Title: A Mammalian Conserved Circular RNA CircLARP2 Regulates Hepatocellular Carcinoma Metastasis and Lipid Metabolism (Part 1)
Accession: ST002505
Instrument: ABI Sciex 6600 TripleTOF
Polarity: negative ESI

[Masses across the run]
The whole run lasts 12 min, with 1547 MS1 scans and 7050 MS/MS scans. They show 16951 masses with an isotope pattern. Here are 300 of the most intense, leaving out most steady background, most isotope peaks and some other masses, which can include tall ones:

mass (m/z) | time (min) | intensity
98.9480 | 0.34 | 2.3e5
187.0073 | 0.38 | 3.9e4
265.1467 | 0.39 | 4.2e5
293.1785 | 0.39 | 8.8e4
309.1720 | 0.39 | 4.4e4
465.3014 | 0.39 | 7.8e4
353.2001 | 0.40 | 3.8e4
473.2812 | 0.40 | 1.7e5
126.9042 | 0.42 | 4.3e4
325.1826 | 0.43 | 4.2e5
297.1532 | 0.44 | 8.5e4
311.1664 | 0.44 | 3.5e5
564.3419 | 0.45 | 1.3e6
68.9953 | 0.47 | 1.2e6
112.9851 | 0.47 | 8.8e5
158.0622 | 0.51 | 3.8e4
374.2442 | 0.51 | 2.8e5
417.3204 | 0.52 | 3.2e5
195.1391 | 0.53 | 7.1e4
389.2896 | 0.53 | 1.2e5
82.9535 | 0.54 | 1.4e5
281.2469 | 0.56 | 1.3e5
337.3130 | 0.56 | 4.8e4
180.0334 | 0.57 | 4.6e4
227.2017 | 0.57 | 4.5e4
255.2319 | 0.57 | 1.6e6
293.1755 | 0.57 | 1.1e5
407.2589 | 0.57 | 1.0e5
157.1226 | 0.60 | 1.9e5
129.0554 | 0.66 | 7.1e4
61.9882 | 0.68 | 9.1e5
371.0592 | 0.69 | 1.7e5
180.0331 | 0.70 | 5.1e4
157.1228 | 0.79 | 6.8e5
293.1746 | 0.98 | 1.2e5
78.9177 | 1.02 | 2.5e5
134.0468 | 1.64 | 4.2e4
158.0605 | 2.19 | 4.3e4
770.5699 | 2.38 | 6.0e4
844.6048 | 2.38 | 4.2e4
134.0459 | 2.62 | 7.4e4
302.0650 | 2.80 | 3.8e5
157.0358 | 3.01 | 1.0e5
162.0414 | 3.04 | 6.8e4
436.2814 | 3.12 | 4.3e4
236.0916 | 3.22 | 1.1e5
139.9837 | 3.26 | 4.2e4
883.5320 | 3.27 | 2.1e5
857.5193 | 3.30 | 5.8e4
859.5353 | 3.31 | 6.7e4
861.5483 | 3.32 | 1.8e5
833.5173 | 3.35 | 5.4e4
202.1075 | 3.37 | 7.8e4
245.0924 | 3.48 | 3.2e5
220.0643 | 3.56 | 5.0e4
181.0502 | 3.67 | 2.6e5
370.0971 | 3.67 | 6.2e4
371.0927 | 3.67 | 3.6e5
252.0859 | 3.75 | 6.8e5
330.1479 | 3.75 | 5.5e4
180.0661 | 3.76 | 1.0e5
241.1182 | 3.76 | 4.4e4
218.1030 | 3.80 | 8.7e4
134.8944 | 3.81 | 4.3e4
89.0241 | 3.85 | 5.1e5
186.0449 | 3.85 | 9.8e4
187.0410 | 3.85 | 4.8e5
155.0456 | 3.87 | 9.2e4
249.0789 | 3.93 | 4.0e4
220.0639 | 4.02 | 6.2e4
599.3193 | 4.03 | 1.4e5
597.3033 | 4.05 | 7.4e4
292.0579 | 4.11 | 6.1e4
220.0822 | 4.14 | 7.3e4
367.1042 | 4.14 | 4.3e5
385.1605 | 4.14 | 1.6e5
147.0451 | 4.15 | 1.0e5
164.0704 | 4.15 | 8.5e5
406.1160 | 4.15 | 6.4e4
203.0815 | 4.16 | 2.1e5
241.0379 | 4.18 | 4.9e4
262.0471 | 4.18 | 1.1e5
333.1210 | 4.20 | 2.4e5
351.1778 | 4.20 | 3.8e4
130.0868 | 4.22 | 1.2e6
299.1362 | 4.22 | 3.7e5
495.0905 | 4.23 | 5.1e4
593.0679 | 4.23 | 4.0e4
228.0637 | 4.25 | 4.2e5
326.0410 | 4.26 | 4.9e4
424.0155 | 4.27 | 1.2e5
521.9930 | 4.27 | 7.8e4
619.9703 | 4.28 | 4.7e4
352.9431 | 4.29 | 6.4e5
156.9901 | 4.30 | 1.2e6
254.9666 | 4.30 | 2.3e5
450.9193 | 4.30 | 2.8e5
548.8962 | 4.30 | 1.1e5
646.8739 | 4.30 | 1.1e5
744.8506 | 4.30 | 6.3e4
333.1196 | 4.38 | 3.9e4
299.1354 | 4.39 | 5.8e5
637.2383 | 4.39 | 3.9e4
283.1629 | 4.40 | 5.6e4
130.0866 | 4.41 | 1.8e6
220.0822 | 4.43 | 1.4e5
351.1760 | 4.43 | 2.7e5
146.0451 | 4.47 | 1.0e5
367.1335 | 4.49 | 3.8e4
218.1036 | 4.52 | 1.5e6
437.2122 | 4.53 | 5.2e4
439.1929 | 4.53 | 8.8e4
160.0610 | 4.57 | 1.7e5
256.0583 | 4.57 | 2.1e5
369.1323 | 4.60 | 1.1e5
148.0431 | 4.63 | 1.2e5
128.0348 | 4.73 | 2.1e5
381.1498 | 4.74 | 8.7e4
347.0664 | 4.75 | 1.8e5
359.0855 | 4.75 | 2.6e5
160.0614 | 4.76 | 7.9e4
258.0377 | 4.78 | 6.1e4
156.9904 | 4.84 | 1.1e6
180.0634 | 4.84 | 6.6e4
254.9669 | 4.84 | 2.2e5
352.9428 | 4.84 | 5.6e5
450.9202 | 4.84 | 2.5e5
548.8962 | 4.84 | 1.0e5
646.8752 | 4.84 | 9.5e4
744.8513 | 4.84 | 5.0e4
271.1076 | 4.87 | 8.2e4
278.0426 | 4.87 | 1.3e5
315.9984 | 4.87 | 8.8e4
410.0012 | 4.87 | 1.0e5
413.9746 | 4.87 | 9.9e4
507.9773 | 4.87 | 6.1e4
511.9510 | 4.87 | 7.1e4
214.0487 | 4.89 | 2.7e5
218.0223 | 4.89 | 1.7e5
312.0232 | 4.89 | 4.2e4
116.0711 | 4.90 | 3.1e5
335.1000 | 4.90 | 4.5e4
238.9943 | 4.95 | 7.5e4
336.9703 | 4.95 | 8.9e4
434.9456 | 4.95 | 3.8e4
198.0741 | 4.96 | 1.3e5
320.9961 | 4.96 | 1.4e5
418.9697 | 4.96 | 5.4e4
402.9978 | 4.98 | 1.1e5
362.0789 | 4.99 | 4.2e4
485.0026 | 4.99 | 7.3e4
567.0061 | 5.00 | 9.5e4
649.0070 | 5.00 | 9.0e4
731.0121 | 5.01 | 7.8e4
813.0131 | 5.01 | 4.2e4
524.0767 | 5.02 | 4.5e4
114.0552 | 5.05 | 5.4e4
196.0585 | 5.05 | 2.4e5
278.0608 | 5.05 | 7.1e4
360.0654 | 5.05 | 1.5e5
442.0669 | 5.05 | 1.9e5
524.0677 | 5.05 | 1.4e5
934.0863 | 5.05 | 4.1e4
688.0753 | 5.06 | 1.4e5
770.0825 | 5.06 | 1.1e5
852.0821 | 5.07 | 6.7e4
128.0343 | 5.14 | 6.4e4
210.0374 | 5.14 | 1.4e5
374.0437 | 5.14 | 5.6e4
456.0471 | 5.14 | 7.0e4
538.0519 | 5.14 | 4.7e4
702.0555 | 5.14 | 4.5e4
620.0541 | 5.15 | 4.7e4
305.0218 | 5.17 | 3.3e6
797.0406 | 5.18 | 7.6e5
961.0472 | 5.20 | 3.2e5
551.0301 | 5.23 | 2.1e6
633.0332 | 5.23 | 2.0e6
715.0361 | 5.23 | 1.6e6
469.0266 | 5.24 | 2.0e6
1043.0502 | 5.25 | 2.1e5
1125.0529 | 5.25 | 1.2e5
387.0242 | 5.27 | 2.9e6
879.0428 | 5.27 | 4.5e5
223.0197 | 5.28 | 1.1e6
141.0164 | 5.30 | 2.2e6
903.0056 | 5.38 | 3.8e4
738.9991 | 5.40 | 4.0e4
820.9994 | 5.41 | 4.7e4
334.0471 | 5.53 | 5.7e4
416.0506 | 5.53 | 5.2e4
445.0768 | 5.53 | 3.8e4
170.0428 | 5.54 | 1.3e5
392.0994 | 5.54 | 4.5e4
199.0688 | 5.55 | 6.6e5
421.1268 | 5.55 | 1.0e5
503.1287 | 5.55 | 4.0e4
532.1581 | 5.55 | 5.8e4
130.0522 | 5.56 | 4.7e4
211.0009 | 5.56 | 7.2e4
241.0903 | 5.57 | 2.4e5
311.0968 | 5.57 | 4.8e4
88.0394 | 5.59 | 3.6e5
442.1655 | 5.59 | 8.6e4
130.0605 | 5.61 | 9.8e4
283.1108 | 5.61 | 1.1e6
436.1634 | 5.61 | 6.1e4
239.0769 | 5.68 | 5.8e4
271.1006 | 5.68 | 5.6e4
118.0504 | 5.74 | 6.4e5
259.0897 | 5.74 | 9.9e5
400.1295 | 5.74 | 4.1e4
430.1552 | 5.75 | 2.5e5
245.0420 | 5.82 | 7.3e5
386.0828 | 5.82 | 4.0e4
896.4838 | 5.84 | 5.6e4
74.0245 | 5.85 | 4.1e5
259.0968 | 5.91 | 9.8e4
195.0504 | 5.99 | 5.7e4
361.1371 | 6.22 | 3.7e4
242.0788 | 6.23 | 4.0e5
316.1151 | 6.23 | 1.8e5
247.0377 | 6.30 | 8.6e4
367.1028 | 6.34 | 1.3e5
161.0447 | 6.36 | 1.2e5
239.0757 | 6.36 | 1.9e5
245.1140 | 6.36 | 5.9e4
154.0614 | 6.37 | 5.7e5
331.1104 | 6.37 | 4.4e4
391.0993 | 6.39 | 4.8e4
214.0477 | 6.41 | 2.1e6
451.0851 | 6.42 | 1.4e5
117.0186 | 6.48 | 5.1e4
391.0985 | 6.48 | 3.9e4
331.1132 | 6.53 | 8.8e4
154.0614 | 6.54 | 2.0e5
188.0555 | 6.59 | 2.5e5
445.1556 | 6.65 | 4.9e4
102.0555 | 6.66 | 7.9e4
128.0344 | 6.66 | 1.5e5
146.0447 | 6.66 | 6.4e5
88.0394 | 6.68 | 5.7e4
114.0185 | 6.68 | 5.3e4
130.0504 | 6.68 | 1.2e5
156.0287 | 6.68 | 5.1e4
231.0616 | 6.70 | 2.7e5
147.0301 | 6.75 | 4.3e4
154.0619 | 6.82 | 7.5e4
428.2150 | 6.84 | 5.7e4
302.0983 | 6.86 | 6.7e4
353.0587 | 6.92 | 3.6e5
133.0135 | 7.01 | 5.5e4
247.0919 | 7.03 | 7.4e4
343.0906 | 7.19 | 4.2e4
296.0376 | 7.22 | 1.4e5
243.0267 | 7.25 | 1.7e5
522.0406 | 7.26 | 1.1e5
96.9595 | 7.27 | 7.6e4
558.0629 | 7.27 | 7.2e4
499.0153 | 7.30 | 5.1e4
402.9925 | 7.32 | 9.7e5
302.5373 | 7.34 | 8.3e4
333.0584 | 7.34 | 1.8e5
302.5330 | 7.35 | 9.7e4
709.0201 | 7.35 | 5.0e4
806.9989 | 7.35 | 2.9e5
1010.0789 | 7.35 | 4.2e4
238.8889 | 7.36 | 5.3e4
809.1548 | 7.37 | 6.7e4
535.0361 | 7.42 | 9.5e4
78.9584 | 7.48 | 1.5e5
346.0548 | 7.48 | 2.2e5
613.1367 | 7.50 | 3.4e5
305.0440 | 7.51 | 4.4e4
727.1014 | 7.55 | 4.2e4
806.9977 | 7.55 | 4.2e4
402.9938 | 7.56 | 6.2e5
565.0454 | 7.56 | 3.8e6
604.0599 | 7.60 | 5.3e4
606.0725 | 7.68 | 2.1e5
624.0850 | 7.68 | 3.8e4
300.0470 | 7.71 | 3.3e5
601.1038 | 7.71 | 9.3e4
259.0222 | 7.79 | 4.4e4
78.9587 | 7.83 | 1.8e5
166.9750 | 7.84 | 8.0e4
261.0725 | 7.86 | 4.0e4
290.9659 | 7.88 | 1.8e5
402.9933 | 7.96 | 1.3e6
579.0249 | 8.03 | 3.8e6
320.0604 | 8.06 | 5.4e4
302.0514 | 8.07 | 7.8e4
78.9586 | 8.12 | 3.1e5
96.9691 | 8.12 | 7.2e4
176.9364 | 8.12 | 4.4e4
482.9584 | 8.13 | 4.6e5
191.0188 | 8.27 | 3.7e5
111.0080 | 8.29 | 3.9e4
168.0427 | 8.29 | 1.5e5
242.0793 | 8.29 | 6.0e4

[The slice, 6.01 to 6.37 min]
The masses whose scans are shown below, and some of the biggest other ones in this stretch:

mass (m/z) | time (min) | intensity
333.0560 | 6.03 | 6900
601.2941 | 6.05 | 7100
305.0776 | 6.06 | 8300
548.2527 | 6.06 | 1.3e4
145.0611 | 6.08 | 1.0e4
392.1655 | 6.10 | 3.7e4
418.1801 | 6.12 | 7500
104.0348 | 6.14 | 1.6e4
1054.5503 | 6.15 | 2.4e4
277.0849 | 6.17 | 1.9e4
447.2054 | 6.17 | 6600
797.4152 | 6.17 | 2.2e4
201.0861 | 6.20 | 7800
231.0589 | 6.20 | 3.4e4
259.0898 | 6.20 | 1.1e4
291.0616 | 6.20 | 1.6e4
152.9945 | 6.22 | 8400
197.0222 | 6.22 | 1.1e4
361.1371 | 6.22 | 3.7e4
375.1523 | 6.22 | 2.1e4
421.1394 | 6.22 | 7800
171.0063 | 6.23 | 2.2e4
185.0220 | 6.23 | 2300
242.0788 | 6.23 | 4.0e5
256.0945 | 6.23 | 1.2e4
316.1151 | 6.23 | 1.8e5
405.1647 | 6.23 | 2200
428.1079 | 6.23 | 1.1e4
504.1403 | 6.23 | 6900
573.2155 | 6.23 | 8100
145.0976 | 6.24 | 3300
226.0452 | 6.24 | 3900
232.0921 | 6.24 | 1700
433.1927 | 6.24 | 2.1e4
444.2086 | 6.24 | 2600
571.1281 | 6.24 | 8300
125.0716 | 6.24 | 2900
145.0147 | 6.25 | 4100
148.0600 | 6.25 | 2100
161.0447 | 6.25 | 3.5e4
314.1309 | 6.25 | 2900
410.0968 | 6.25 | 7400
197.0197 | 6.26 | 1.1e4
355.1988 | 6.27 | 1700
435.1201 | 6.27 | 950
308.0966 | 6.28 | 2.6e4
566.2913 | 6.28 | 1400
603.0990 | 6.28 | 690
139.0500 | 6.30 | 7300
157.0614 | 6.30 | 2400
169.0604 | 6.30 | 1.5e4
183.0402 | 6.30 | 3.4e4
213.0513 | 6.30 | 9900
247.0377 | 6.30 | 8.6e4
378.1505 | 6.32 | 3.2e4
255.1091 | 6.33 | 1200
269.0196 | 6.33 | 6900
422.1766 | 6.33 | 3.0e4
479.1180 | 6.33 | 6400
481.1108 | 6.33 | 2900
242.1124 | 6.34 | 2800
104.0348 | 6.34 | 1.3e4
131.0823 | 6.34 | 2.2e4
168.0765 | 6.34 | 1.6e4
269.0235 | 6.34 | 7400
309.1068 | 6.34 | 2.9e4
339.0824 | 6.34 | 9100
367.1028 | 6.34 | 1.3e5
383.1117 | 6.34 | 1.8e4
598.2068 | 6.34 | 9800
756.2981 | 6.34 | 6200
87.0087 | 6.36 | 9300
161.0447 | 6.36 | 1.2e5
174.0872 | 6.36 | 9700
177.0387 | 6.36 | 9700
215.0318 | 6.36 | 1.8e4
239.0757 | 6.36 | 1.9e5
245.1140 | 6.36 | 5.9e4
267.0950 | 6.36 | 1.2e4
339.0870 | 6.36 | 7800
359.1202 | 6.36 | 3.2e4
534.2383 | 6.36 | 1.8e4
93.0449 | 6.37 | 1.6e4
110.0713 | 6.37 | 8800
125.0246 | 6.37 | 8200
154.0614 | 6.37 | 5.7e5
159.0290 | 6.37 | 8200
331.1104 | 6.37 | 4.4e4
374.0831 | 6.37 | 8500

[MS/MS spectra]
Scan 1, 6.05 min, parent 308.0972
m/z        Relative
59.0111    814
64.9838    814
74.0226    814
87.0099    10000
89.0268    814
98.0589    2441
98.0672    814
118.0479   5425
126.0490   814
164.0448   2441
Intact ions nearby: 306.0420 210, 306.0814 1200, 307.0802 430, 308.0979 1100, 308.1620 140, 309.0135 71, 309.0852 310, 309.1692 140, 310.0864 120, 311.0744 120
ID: C11H18NO9-; most likely C11H19NO9 as [M-H]-. No structure assigned.

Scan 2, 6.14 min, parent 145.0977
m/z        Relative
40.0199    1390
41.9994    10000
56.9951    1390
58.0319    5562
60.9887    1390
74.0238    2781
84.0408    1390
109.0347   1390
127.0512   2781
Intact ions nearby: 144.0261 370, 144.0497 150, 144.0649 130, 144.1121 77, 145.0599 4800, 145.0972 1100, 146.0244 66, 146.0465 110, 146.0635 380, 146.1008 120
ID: Fragments with one fitting formula: 74.0238 C2H4NO2-, 40.0199 C2H2N-. Often a marker: 74.0238 (glycinate); isomers are possible. No formula scored well. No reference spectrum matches. The spectrum may be mixed.

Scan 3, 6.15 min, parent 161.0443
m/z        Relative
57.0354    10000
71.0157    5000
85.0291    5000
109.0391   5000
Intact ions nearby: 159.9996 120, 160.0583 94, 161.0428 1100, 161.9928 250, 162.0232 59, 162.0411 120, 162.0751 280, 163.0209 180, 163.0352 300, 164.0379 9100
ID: C6H9O5-; most likely C6H10O5 as [M-H]-. No structure assigned. Confidence 0.87.
Assigned peaks: m/z 57.0354 C3H5O-; m/z 85.0291 C4H5O2- (C2H4O3 lost)
Possible structures for C6H10O5 [M-H]- (probability): 8% Streptose, CC(O)C(O)(C=O)C(O)C=O; 7% 1,6-anhydro-b-glucose, OC1C2COC(O2)C(O)C1O; 3% CC1(C(=O)O)OCOCC1O (in silico); 82% other

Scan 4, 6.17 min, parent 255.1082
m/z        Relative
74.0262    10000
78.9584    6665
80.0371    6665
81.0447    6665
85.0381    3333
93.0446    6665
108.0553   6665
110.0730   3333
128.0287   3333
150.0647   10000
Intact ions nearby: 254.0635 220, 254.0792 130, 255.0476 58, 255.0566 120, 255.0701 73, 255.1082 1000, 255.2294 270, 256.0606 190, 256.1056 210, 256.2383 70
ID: Tentative composition C10H15N4O4-. A better scan would help confirm this. Confidence 0.79.
Assigned peaks: m/z 74.0262 C2H4NO2-; m/z 81.0447 C4H5N2-; m/z 93.0446 C5H5N2-; m/z 108.0553 C5H6N3-; m/z 110.0730 C5H8N3-
Possible structures for C10H16N4O4 [M-H]- (probability): 17% Histidylthreonine, CC(O)C(NC(=O)C(N)Cc1c[nH]cn1)C(=O)O; 12% Thr-His, CC(O)C(N)C(=O)NC(Cc1cnc[nH]1)C(=O)O; 71% other

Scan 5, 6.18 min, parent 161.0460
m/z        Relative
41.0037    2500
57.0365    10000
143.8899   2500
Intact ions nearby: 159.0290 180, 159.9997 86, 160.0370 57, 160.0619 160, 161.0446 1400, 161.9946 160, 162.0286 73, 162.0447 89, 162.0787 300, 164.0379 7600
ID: Tentatively Meglutol, CC(O)(CC(=O)O)CC(=O)O (C6H10O5, [M-H]-). Much of the strong signal is not assigned to this ion.

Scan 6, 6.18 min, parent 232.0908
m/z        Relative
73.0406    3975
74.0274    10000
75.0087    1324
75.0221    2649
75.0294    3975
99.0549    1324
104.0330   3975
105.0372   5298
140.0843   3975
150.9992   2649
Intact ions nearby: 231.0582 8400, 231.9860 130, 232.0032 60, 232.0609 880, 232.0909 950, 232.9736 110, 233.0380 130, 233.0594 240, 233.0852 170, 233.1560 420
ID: Fragments with one fitting formula: 75.0087 C2H3O3-, 73.0406 C2H5N2O-. No formula scored well. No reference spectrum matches. The spectrum may be mixed.

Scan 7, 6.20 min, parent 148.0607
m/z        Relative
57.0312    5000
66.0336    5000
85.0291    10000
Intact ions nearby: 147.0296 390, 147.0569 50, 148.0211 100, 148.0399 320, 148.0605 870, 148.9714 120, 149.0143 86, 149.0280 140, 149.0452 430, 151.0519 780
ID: Tentative composition C5H10NO4-. Confidence 0.52.
Assigned peaks: m/z 66.0336 C4H4N-; m/z 85.0291 C4H5O2- (CH5NO2 lost)

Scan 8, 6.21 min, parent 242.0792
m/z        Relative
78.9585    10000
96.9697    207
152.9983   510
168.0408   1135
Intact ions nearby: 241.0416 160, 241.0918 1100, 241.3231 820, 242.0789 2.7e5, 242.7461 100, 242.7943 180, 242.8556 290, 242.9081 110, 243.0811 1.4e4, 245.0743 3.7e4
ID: The ion is C7H17NO6P-. Confidence 1.00. Likely class: Organic phosphoric acids and derivatives.
Assigned peaks: m/z 78.9585 O3P-

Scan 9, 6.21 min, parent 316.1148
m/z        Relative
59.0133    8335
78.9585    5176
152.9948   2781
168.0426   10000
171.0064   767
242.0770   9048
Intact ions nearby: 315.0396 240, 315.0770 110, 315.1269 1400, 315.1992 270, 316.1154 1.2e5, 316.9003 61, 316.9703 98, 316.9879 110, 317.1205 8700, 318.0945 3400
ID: Glycero-3-phosphocholine, C[N+](C)(C)CCOP(=O)([O-])OCC(O)CO; C8H20NO6P, [M+CH3COO]-. No standard was run. Confidence 0.99. Likely class: Glycerophospholipids.
Assigned peaks: m/z 59.0133 C2H3O2-; m/z 78.9585 O3P- metaphosphate; m/z 152.9948 C3H6O5P- glycerophosphate minus water; m/z 168.0426 C4H11NO4P-; m/z 171.0064 C3H8O6P-
Possible structures for C8H20NO6P [M+CH3COO]- (probability): 99% Glycero-3-phosphocholine, C[N+](C)(C)CCOP(=O)([O-])OCC(O)CO; 1% other

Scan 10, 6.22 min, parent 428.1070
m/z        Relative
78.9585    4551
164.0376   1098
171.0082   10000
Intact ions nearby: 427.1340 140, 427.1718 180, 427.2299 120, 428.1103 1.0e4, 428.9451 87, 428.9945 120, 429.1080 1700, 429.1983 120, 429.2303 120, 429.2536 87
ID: Ranked ion formulas (unconfirmed): C13H23N3O11P-, score 0.22. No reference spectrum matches.

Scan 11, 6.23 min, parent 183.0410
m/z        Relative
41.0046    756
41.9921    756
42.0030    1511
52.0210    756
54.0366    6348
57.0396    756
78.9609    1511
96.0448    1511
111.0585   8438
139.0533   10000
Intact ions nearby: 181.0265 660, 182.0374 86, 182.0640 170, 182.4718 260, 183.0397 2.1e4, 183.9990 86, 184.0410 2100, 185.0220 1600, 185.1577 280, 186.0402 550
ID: Tentative composition C7H7N2O4-. A better scan would help confirm this. Much of the strong signal is not assigned to this ion.

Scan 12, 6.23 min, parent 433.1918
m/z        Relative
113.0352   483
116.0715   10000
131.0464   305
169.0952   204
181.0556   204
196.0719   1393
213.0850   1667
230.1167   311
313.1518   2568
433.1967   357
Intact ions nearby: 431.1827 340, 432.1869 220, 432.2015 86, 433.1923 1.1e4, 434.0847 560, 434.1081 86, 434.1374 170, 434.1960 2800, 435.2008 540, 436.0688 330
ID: C17H29N4O9-; most likely C17H30N4O9 as [M-H]-. No structure assigned. Confidence 0.74.
Assigned peaks: m/z 113.0352 C4H5N2O2-; m/z 116.0715 C5H10NO2-; m/z 196.0719 C8H10N3O3-; m/z 213.0850 C4H13N4O6-; m/z 433.1967 C17H29N4O9- precursor

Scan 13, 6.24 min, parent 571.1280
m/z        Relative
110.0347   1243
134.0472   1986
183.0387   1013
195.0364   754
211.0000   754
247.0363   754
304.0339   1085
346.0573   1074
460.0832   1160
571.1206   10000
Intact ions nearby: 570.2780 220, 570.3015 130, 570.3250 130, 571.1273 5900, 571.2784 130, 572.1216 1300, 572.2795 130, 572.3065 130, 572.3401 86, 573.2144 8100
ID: Fragments with one fitting formula: 110.0347 C4H4N3O-. Ranked ion formulas (unconfirmed): C19H24N8O11P-, score 0.09. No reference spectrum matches.

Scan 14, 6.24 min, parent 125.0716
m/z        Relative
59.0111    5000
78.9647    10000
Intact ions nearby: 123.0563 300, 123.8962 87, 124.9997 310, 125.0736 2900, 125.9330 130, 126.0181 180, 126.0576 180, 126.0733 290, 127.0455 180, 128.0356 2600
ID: Tentative composition C6H9N2O-. May be an in-source fragment. Much of the strong signal is not assigned to this ion.

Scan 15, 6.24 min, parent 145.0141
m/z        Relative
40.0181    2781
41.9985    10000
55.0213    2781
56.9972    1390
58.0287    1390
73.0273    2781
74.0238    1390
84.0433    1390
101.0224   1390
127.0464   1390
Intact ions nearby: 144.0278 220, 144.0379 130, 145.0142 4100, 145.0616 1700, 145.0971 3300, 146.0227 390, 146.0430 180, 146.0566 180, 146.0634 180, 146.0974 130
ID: C5H5O5-; most likely C5H6O5 as [M-H]-. No structure assigned. Much of the strong signal is not assigned to this ion. The spectrum may be mixed.

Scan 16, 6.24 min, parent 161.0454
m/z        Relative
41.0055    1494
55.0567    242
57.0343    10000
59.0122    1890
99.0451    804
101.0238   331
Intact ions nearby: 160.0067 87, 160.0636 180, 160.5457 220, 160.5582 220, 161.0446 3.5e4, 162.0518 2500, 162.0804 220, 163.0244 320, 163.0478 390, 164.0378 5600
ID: The ion is C6H9O5-. Confidence 1.00.
Assigned peaks: m/z 57.0343 C3H5O-; m/z 99.0451 C5H7O2- (CH2O3 lost)

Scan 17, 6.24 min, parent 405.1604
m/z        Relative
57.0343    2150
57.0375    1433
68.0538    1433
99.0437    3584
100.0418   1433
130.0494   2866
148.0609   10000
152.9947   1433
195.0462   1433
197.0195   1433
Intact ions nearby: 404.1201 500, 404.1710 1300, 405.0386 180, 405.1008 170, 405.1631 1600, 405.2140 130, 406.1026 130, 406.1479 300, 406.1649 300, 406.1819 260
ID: Fragments with one fitting formula: 57.0343 C3H5O-. No formula scored well. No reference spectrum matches.

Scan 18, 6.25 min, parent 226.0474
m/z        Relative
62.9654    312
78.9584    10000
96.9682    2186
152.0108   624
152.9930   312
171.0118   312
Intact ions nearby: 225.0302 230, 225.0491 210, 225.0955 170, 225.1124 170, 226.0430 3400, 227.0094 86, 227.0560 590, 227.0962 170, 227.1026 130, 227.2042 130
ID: C6H13NO6P-; most likely C6H14NO6P as [M-H]-. No structure assigned. Confidence 0.98. Likely class: Glycerophospholipids.
Assigned peaks: m/z 78.9584 O3P-; m/z 96.9682 H2O4P-; m/z 152.0108 C3H7NO4P- (C3H6O2 lost)

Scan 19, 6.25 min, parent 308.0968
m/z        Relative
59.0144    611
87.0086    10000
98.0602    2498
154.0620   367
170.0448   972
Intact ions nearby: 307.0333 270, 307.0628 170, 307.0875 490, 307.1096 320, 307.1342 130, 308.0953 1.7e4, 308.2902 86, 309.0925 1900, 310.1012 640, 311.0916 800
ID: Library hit: N-acetylneuraminate; C11H19NO9; [M-H]-; CC(O)=NC1C(O)CC(O)(C(=O)O)OC1C(O)C(O)CO. Ambiguous: Aceneuramic acid (CC(=O)NC(C(O)CC(=O)C(=O)O)C(O)C(O)C(O)CO) fits too. Compound class: Organic oxygen compounds > Organooxygen compounds.
Assigned peaks: m/z 59.0144 C2H3O2-; m/z 87.0086 C3H3O3-; m/z 98.0602 C5H8NO-; m/z 170.0448 C7H8NO4-

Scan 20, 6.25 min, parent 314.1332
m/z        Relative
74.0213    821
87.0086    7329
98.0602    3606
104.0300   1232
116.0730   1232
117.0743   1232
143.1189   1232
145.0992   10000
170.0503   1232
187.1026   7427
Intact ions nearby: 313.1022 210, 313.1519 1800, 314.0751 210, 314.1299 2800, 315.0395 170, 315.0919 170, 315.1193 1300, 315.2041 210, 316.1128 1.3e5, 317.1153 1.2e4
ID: Fragments with one fitting formula: 116.0730 C5H10NO2-, 87.0086 C3H3O3-. No formula scored well. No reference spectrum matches.

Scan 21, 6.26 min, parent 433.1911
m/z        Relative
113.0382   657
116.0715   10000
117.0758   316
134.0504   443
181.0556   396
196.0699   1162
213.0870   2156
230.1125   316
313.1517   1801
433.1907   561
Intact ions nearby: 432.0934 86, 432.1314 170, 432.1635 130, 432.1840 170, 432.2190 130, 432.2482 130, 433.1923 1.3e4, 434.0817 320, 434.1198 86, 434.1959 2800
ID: C17H29N4O9-; most likely C17H30N4O9 as [M-H]-. No structure assigned. Confidence 0.73.
Assigned peaks: m/z 113.0382 C9H5-; m/z 116.0715 C5H10NO2-; m/z 213.0870 C9H13N2O4-; m/z 433.1907 C17H29N4O9- precursor

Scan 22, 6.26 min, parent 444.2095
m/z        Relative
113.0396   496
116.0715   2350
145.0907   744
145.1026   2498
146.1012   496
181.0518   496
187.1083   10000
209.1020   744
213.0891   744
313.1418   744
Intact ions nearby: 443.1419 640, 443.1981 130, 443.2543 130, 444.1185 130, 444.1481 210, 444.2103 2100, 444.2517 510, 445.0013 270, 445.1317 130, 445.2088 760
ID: Fragments with one fitting formula: 145.1026 C11H13-, 116.0715 C5H10NO2-. No formula scored well. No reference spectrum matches.

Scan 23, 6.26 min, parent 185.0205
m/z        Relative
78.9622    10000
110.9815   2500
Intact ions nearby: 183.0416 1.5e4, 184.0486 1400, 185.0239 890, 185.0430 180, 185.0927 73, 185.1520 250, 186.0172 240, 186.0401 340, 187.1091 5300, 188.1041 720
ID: Reads as inorganic or metal-containing ion. Confidence 0.80.

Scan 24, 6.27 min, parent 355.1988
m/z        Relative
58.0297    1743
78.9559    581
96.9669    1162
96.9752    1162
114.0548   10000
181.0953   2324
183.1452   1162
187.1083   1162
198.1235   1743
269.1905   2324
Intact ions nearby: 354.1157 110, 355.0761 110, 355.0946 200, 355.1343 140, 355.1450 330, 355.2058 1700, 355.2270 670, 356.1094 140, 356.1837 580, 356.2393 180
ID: Tentative composition C16H27N4O5-. A better scan would help confirm this. Confidence 0.71.
Assigned peaks: m/z 58.0297 C2H4NO-; m/z 187.1083 C8H15N2O3-; m/z 198.1235 C9H16N3O2-

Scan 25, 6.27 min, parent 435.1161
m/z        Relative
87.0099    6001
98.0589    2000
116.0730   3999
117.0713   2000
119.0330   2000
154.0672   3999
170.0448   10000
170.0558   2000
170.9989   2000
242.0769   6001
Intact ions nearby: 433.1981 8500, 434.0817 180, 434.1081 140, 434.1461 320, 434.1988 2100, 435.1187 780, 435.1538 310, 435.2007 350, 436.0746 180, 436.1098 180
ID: Fragments with one fitting formula: 170.0558 C6H8N3O3-, 117.0713 C9H9-, 116.0730 C5H10NO2-, 87.0099 C3H3O3-. Ranked ion formulas (unconfirmed): C19H23N4O4S2-, score 0.13. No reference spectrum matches.

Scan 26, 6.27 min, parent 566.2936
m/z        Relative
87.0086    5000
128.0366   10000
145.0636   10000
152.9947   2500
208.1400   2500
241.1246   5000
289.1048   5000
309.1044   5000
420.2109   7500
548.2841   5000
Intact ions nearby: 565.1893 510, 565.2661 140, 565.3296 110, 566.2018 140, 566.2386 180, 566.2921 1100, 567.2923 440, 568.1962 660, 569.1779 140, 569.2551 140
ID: Mass differences fit H2O to 548.2841. Fragments with one fitting formula: 87.0086 C3H3O3-. No formula scored well. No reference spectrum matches.

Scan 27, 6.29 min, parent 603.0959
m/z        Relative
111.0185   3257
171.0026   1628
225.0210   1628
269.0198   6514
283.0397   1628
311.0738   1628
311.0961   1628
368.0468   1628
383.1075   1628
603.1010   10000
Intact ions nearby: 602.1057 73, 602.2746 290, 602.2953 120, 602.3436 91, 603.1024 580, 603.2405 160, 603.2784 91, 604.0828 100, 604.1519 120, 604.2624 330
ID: Fragments with one fitting formula: 111.0185 C4H3N2O2-. Ranked ion formulas (unconfirmed): C23H27N2O13S2-, score 0.11. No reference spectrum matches.

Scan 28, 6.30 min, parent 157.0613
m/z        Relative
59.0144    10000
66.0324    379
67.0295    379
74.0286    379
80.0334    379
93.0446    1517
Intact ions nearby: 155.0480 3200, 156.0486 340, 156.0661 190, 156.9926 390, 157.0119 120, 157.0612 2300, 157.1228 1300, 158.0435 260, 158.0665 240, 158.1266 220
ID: The ion is C6H9N2O3-. Confidence 0.90.
Assigned peaks: m/z 59.0144 C2H3O2- (C4H6N2O lost); m/z 93.0446 C5H5N2- (CH2O2 + H2O lost)
Possible structures for C6H10N2O3 [M-H]- (probability): 26% 5-hydroxyectoine, CC1=NC(C(=O)O)C(O)CN1; 9% 5-hydroxyiminopiperidine-2-carboxylic acid, O=C(O)C1CCC(=NO)CN1; 6% 2-(3-oxopiperazin-2-yl)acetic acid, O=C(O)CC1NCCNC1=O; 59% other

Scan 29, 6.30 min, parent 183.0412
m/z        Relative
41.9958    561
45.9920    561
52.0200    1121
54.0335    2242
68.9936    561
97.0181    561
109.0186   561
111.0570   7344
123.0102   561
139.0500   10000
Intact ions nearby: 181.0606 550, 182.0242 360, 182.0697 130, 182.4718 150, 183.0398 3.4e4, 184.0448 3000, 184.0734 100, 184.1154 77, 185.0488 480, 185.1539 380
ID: The ion is C7H7N2O4-. Confidence 0.99.
Assigned peaks: m/z 52.0200 C3H2N-; m/z 54.0335 C3H4N-; m/z 111.0570 C5H7N2O- (C2O3 lost); m/z 139.0500 C6H7N2O2- (CO2 lost)

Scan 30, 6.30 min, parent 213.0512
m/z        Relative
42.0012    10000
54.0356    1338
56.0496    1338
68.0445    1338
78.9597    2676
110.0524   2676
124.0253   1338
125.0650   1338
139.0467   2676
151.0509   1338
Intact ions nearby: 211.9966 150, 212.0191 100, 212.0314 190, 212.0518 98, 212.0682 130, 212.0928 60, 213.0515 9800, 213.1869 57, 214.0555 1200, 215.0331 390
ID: Fragments with one fitting formula: 56.0496 C3H6N-, 54.0356 C3H4N-. No formula scored well. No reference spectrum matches.

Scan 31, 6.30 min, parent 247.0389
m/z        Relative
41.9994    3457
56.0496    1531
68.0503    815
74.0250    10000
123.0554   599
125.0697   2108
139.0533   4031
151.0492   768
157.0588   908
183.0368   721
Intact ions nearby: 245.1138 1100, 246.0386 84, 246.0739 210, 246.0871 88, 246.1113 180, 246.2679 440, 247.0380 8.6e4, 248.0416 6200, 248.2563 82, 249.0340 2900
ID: C8H11N2O5S-; most likely C8H12N2O5S as [M-H]-. No structure assigned. Confidence 0.99. Likely class: Carboxylic acids and derivatives.
Assigned peaks: m/z 41.9994 CNO-; m/z 56.0496 C3H6N-; m/z 68.0503 C4H6N-; m/z 74.0250 C2H4NO2-; m/z 123.0554 C6H7N2O-

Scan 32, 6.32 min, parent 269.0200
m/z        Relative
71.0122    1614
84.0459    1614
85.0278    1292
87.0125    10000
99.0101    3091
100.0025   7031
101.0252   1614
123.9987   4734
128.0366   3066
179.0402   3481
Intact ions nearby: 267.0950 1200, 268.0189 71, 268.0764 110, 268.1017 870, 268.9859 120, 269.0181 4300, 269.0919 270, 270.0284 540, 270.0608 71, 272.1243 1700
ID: C8H10N2NaO5S-; most likely C8H12N2O5S as [M+Na-2H]-. No structure assigned. Confidence 0.89. Likely class: Carboxylic acids and derivatives. Another ion of the same compound would help confirm this.
Assigned peaks: m/z 71.0122 CH4NaO2-; m/z 84.0459 C4H6NO-; m/z 85.0278 C2H6NaO2-; m/z 99.0101 C4H3O3-; m/z 101.0252 C4H5O3-; m/z 128.0366 C5H6NO3-

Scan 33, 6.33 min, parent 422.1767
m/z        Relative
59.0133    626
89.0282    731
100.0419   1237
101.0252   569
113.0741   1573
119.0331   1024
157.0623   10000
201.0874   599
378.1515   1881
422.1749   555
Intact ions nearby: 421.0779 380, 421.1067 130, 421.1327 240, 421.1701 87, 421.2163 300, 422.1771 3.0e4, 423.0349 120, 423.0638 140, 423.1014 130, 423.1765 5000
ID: C16H28N3O10-; most likely C16H29N3O10 as [M-H]-. No structure assigned. Confidence 0.99. Likely class: Organooxygen compounds.
Assigned peaks: m/z 59.0133 C2H3O2-; m/z 101.0252 C4H5O3-; m/z 157.0623 C6H9N2O3-; m/z 201.0874 C8H13N2O4-; m/z 378.1515 C14H24N3O9- (C2H4O lost); m/z 422.1749 C16H28N3O10- precursor
Possible structures for C16H29N3O10 [M-H]- (probability): 16% CC(=O)NC1C(OC(C)C(N)C(=O)NC(C(=O)O)C(C)O)OC(CO)C(O)C1O (in silico); 5% CC(=O)NC1C(OC(C)C(NC(=O)C(N)C(C)O)C(=O)O)OC(CO)C(O)C1O (in silico); 79% other

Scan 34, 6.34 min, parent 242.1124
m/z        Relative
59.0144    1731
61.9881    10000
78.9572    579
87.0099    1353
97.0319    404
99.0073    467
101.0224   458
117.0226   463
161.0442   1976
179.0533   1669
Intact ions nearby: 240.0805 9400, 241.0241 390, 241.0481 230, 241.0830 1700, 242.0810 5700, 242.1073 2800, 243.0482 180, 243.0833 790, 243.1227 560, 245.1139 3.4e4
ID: Fragments with one fitting formula: 87.0099 C3H3O3-, 59.0144 C2H3O2-. No formula scored well. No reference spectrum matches.

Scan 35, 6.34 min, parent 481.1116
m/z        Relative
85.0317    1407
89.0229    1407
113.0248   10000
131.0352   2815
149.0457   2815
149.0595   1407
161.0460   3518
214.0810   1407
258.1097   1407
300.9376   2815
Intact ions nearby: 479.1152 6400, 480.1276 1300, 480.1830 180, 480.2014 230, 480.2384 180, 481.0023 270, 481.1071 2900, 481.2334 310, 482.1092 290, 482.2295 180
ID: Fragments with one fitting formula: 113.0248 C5H5O3-. Often a marker: 113.0248 (hexuronic acid or hexose fragment); isomers are possible. No formula scored well. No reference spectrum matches.

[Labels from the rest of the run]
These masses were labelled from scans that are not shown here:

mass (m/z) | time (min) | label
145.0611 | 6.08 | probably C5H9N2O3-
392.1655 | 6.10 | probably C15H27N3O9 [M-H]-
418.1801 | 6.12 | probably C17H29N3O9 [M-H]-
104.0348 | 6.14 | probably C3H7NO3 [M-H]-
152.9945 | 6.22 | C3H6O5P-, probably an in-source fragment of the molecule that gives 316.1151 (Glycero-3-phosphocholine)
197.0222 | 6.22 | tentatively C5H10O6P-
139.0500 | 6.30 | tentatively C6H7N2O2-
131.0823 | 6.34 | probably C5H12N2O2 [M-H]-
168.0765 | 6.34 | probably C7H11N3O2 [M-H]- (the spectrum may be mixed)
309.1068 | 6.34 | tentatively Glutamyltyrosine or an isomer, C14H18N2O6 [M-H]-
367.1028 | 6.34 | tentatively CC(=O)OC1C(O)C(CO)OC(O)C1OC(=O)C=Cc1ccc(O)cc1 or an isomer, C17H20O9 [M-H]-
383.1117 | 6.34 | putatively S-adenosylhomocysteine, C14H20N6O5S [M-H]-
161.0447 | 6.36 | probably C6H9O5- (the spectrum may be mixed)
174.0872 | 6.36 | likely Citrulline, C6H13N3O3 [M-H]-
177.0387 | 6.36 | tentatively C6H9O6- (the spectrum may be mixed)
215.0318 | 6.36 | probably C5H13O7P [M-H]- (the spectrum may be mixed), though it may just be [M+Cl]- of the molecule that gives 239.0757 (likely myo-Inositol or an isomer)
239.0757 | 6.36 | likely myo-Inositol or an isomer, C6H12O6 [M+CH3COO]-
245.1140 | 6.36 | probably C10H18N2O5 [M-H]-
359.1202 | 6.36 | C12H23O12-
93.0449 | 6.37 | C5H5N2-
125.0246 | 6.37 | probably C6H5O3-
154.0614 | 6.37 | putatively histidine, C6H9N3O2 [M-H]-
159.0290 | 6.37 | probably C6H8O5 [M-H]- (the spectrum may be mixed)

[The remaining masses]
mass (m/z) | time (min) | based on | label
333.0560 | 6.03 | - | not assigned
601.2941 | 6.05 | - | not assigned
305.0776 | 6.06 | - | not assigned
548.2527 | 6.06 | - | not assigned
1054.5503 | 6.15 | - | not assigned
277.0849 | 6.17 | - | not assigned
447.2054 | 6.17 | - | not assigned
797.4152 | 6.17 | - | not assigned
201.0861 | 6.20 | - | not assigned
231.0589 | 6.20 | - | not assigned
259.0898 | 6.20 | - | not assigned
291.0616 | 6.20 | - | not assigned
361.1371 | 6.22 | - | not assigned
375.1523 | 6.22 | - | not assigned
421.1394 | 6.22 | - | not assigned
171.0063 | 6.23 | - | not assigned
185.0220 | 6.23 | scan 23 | probably an inorganic or metal-containing ion
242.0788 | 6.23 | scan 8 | C7H17NO6P-
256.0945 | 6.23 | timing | probably [M-H]- of the molecule that gives 316.1151 (Glycero-3-phosphocholine)
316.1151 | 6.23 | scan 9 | Glycero-3-phosphocholine, C8H20NO6P [M+CH3COO]-
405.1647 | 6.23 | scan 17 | not assigned
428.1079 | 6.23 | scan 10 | not assigned
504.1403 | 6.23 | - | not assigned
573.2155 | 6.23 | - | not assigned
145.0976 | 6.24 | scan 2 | not assigned
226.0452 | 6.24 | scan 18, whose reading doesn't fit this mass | not assigned
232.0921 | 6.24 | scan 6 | not assigned
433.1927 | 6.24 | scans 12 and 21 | probably C17H30N4O9 [M-H]-
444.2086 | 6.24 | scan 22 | not assigned
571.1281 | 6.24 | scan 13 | not assigned
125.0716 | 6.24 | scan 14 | tentatively C6H9N2O- (the spectrum may be mixed)
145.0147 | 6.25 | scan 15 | probably C5H6O5 [M-H]- (the spectrum may be mixed)
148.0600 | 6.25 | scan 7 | tentatively C5H10NO4-
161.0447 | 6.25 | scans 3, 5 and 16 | tentatively Meglutol, C6H10O5 [M-H]- (the spectrum may be mixed)
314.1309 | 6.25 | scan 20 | not assigned
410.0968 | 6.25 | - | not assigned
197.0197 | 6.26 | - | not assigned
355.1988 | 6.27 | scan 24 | tentatively C16H27N4O5-
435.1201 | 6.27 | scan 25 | not assigned
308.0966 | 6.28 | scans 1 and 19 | putatively N-acetylneuraminate or an isomer, C11H19NO9 [M-H]-
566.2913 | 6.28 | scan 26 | not assigned
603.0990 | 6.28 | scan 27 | not assigned
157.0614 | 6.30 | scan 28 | C6H9N2O3-
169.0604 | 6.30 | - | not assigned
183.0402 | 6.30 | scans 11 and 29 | tentatively C7H7N2O4- (the spectrum may be mixed)
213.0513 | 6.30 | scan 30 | not assigned
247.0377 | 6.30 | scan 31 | probably C8H12N2O5S [M-H]-
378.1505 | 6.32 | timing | probably an in-source fragment of the molecule that gives 422.1766 (C16H29N3O10)
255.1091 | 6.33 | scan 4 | tentatively C10H15N4O4-
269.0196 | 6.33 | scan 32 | probably C8H12N2O5S [M+Na-2H]-
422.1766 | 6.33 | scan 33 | probably C16H29N3O10 [M-H]-
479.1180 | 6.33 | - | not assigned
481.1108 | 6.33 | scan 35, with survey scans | probably an isotope peak of 479.1180
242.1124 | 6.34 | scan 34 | not assigned
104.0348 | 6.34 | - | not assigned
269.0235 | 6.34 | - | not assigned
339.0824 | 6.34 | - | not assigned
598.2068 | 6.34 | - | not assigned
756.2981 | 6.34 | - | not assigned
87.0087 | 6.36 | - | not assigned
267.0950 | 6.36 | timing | probably [M+Na-2H]- of the molecule that gives 245.1140 (C10H18N2O5)
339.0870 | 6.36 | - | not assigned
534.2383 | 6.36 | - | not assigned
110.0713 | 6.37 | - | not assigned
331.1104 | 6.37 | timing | probably [2M+Na-2H]- of the molecule that gives 154.0614 (putatively histidine)
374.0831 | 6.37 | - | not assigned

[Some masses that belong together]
- At 6.23 min, 3 masses probably come from one molecule, Glycero-3-phosphocholine (C8H20NO6P): 316.1151 [M+CH3COO]-, 256.0945 [M-H]- and 152.9945 fragment.
- At 6.33 min, 2 masses probably come from one molecule, C16H29N3O10: 422.1766 [M-H]- and 378.1505 fragment.
- At 6.36 min, 2 masses probably come from one molecule, C10H18N2O5: 245.1140 [M-H]- and 267.0950 [M+Na-2H]-.
- At 6.37 min, 2 masses probably come from one molecule, putatively histidine (C6H9N3O2): 154.0614 [M-H]- and 331.1104 [2M+Na-2H]-.